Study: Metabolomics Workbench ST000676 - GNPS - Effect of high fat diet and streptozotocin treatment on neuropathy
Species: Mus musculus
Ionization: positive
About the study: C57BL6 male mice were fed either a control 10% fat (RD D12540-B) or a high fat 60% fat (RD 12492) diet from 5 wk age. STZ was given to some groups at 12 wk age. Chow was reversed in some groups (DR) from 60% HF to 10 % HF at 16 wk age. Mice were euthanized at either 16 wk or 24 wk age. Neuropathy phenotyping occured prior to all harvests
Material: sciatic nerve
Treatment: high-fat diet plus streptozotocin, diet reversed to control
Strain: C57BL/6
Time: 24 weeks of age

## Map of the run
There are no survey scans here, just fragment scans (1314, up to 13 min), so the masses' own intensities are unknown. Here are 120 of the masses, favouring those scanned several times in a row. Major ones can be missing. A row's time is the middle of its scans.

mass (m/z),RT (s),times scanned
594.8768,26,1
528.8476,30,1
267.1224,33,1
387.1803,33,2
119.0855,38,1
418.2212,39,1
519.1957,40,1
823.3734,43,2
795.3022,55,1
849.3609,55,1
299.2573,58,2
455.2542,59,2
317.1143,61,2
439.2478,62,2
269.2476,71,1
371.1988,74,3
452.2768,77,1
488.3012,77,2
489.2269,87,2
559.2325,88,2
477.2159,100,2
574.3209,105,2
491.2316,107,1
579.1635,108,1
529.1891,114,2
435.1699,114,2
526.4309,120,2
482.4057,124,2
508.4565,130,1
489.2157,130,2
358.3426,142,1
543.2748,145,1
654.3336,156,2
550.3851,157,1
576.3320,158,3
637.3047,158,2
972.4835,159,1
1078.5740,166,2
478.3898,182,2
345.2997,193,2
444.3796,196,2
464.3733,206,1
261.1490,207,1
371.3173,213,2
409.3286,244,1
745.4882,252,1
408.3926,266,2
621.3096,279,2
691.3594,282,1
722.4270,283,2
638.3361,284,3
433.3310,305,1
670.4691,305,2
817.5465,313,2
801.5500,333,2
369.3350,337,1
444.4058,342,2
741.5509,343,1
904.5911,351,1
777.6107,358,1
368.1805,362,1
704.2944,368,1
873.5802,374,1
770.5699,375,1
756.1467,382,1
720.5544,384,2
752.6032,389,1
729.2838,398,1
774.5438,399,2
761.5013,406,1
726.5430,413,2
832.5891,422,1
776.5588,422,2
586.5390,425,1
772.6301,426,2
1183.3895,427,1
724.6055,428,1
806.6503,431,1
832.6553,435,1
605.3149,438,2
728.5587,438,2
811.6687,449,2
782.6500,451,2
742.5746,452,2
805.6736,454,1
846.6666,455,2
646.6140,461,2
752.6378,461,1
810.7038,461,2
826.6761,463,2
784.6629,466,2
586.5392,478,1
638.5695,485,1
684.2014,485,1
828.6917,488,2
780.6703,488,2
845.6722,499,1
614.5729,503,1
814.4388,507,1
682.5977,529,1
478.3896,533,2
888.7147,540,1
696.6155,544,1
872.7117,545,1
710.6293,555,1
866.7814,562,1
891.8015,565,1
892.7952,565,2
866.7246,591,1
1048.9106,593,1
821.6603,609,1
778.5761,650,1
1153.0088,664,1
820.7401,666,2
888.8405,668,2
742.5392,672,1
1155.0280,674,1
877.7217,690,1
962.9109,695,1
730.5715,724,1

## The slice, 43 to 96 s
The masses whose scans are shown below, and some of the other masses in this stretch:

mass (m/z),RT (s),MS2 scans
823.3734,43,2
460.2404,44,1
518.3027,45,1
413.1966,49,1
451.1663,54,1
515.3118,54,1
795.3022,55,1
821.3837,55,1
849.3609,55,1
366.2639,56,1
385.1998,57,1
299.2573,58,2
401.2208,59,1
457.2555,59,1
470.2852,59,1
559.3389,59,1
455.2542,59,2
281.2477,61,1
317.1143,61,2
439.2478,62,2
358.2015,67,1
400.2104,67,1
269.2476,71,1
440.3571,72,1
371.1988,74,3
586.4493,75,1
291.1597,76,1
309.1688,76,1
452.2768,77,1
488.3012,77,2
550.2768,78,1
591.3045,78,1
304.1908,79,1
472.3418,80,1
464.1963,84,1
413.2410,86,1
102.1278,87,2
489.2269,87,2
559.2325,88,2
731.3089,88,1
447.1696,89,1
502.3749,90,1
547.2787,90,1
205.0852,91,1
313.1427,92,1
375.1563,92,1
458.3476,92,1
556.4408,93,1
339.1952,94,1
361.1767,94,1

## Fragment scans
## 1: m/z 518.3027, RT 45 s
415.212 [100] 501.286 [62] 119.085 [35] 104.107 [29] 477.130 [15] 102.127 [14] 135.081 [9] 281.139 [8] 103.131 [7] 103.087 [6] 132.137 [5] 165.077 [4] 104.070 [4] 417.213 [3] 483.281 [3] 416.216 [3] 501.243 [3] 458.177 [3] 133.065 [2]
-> By mass alone: 135.081 C9H11O+, 104.107 C5H14NO+, 103.087 C4H11N2O+, 102.127 C6H16N+. Formula: undetermined. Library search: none.

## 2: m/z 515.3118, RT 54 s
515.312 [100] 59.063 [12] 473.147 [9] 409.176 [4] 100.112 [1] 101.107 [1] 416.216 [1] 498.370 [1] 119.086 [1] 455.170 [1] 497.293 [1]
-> By mass alone: 119.086 C9H11+, 101.107 C5H13N2+, 100.112 C6H14N+. Formula: undetermined. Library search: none.

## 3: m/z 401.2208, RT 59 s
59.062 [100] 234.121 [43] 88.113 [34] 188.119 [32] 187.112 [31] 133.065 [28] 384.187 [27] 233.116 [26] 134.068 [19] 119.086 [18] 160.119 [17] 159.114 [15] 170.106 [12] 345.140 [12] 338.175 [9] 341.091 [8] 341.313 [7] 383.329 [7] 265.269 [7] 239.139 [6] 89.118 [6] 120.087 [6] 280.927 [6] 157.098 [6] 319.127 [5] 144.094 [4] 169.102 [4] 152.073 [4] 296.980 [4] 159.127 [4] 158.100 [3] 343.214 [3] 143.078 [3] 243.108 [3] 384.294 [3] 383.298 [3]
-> By mass alone: 119.086 C9H11+, 88.113 C5H14N+. Formula: undetermined. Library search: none.

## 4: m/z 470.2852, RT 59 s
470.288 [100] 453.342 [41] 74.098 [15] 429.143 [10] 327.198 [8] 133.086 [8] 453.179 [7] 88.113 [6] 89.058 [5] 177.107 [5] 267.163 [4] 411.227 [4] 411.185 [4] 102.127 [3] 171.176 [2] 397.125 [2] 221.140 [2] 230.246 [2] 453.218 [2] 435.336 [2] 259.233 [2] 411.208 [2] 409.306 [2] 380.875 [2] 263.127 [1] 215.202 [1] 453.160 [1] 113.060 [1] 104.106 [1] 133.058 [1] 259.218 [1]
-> By mass alone: 102.127 C6H16N+, 88.113 C5H14N+, 74.098 C4H12N+. Formula: undetermined. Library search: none.

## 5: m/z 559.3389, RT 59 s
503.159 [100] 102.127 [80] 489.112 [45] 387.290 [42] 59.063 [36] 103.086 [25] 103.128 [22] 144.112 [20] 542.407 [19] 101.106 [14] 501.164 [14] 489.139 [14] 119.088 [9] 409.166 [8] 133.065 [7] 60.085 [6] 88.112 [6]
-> By mass alone: 144.112 C6H14N3O+, 103.086 C4H11N2O+, 102.127 C6H16N+, 88.112 C5H14N+. Formula: undetermined. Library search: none.

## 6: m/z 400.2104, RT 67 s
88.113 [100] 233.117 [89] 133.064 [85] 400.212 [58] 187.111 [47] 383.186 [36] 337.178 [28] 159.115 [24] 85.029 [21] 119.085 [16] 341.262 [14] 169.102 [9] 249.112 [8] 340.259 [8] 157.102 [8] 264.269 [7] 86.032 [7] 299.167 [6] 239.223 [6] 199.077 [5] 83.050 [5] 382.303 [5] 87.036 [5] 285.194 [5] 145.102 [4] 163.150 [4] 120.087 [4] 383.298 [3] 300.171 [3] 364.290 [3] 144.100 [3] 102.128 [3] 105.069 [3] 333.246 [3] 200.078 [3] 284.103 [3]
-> Best ion formula, uncertain: C23H30NO5+.
Assigned peaks: 400.212 = C23H30NO5+ precursor; 383.186 = C23H27O5+; 337.178 = C22H25O3+; 249.112 = C14H17O4+; 233.117 = C14H17O3+; 187.111 = C13H15O+; 157.102 = C12H13+; 145.102 = C11H13+; 133.064 = C9H9O+; 119.085 = C9H11+; 85.029 = C4H5O2+; 83.050 = C5H7O+

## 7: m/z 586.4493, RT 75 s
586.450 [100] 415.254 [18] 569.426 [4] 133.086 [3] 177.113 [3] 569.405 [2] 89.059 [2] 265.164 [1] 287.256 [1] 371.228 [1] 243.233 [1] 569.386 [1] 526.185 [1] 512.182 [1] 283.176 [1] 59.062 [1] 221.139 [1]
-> Tentatively CCCCCCCCCCCOCCOCCOCCOCCOCCOCCOCCOCCOCCO or a related isomer (C29H60O10, [M+NH4]+).
Assigned peaks: 586.450 = C29H64NO10+ precursor; 569.426 = C29H61O10+; 415.254 = C18H39O10+; 371.228 = C16H35O9+; 287.256 = C17H35O3+; 265.164 = C12H25O6+; 243.233 = C15H31O2+; 177.113 = C8H17O4+; 133.086 = C6H13O3+; 89.059 = C4H9O2+
Candidates for C29H60O10 [M+NH4]+, with the chance of each: CCCCCCCCCCCOCCOCCOCCOCCOCCOCCOCCOCCOCCO (0.24); CCCCCCCCCC(C)OCCOCCOCCOCCOCCOCCOCCOCCOCCO (in silico) (0.05); something else (0.71)

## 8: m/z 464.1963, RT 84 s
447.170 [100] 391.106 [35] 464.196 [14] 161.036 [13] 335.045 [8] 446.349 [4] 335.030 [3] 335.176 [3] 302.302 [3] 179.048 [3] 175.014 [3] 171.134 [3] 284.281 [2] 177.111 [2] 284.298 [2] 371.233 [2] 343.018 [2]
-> Mass differences fit NH3 to 447.170. Candidate ion formulas, none certain: C25H32NNaO4P+ 0.79. Top candidate: [M+Na]+ of C25H32NO4P. If C25H32NNaO4P+: fragment formulas: 447.170 C25H29NaO4P+, 391.106 C21H21NaO4P+, 335.045 C17H13NaO4P+. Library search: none.

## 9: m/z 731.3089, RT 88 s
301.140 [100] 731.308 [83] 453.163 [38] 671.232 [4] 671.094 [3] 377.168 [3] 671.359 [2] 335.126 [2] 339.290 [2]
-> Candidate ion formulas, none certain: C40H48N2O9P+ 0.15. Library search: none.

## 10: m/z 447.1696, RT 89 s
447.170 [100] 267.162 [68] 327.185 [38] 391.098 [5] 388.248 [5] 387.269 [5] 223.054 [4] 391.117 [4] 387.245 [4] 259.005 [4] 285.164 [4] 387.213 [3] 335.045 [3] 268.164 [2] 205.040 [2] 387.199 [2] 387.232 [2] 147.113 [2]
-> Candidate ion formulas, none certain: C21H27N4O5S+ 0.17. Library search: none.

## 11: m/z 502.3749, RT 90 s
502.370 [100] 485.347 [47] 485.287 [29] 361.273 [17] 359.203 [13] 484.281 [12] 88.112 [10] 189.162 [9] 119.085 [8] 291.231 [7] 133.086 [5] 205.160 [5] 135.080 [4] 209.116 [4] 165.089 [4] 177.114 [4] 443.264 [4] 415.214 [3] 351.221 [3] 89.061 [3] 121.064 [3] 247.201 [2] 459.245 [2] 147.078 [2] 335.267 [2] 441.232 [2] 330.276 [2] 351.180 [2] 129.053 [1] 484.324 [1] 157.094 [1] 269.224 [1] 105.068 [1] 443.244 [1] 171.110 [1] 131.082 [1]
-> Ion formula C27H52NO7+; adduct and structure open.

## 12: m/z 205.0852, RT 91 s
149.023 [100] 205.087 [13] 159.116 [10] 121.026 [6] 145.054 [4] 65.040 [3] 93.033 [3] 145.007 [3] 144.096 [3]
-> Likely Monobutyl phthalate, CCCCOC(=O)c1ccccc1C(=O)O (C12H14O4, [M+H-H2O]+). A better scan would help confirm this.
Assigned peaks: 205.087 = C12H13O3+ precursor; 149.023 = C8H5O3+ from *C(=O)c1ccccc1C(=O)O
Candidates for C12H14O4 [M+H-H2O]+, with the chance of each: Monobutyl phthalate, CCCCOC(=O)c1ccccc1C(=O)O (0.75); something else (0.25)

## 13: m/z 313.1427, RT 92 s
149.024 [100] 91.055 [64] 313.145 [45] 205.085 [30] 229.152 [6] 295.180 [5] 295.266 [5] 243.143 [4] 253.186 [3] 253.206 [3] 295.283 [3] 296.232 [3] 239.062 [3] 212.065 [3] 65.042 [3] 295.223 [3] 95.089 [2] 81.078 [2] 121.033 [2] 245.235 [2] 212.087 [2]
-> [M+H]+ of C19H20O4; probably Benzyl butyl phthalate, CCCCOC(=O)c1ccccc1C(=O)OCc1ccccc1 or a near isomer. A better scan would help confirm this.
Assigned peaks: 313.145 = C19H21O4+ precursor; 205.085 = C12H13O3+; 149.024 = C8H5O3+; 91.055 = C7H7+

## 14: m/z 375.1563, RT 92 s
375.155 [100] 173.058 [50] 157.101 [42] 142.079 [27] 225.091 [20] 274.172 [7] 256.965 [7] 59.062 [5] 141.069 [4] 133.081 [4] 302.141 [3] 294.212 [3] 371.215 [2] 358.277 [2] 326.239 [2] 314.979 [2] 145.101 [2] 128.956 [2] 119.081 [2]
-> Ion C22H24NaO4+, likely [M+Na]+ of C22H24O4; structure open.
Assigned peaks: 375.155 = C22H24NaO4+ precursor; 274.172 = C21H22+•; 225.091 = C15H13O2+; 173.058 = C9H10NaO2+; 157.101 = C12H13+; 145.101 = C11H13+; 142.079 = C11H10+•; 141.069 = C11H9+

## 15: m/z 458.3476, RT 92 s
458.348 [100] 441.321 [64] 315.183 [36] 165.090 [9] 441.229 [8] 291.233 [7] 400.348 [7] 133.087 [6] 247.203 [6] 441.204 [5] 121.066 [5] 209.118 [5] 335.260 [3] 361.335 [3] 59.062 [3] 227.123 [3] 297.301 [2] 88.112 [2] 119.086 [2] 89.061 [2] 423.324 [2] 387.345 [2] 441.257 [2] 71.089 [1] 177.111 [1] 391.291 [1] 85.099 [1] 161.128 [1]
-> Ion C25H48NO6+, likely [M+NH4]+ of C25H44O6; structure open. A better scan would help confirm this.
Assigned peaks: 458.348 = C25H48NO6+ precursor; 441.321 = C25H45O6+; 209.118 = C12H17O3+; 165.090 = C10H13O2+
Candidates for C25H44O6 [M+NH4]+, with the chance of each: CCCCCCCCCc1ccc(OCCOCCOCCOCCOCCO)cc1 (0.16); CCCCCCC(C)(C)c1ccc(OCCOCCOCCOCCOCCO)cc1 (0.05); something else (0.79)

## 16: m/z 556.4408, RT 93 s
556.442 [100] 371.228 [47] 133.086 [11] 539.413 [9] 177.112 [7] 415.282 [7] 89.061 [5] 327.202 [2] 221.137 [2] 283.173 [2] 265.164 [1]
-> [M+NH4]+ of C28H58O9; probably Octaethylene glycol monododecyl ether, CCCCCCCCCCCCOCCOCCOCCOCCOCCOCCOCCOCCO or a near isomer.
Assigned peaks: 556.442 = C28H62NO9+ precursor; 539.413 = C28H59O9+; 371.228 = C16H35O9+; 327.202 = C14H31O8+; 221.137 = C10H21O5+; 177.112 = C8H17O4+; 133.086 = C6H13O3+; 89.061 = C4H9O2+

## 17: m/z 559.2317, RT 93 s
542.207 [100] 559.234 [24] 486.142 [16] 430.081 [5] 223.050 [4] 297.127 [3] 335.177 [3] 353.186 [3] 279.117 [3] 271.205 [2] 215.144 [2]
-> Mass differences fit NH3 to 542.207. Candidate ion formulas, none certain: C25H39N2O10S+ 0.20; C28H36ClN4O6+ 0.09. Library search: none.

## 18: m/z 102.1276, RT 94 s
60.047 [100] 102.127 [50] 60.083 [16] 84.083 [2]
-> Best ion formula, uncertain: C6H16N+.

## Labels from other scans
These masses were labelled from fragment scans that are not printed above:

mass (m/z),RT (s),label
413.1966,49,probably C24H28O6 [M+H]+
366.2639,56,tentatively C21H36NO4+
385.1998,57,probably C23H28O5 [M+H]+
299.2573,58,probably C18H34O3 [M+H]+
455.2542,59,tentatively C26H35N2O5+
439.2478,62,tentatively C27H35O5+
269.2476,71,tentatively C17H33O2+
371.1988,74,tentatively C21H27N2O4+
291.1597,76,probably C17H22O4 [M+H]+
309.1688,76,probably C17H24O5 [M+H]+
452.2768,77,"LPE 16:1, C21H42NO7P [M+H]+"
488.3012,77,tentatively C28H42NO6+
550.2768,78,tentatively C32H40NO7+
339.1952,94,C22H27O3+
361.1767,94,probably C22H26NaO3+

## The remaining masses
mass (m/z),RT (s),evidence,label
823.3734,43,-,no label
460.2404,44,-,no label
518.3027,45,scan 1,no label
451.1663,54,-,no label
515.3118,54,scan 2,no label
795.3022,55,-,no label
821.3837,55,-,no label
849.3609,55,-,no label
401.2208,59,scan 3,no label
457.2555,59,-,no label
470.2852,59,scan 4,no label
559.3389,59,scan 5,no label
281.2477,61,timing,probably [M+H-H2O]+ of the molecule that gives 299.2573 (C18H34O3)
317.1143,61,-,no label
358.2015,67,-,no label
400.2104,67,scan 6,tentatively C23H30NO5+
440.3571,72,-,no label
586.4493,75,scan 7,"tentatively CCCCCCCCCCCOCCOCCOCCOCCOCCOCCOCCOCCOCCO or an isomer, C29H60O10 [M+NH4]+, usually a lab contaminant"
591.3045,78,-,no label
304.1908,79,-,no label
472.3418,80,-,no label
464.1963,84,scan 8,no label
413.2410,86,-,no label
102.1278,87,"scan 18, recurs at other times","tentatively C6H16N+ (perhaps background, or a peak's tail)"
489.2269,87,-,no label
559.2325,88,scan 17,no label
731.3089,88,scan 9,no label
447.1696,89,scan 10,no label
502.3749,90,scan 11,probably C27H52NO7+
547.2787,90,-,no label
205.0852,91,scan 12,"likely Monobutyl phthalate, C12H14O4 [M+H-H2O]+, usually a lab contaminant"
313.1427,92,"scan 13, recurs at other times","likely Benzyl butyl phthalate or an isomer, C19H20O4 [M+H]+, usually a lab contaminant (perhaps background, or a peak's tail)"
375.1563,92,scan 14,probably C22H24O4 [M+Na]+
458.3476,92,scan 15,probably C25H44O6 [M+NH4]+
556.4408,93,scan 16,"likely Octaethylene glycol monododecyl ether or an isomer, C28H58O9 [M+NH4]+, usually a lab contaminant"

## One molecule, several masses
- At 58 s, 2 masses probably come from one molecule, C18H34O3: 299.2573 [M+H]+ and 281.2477 [M+H-H2O]+.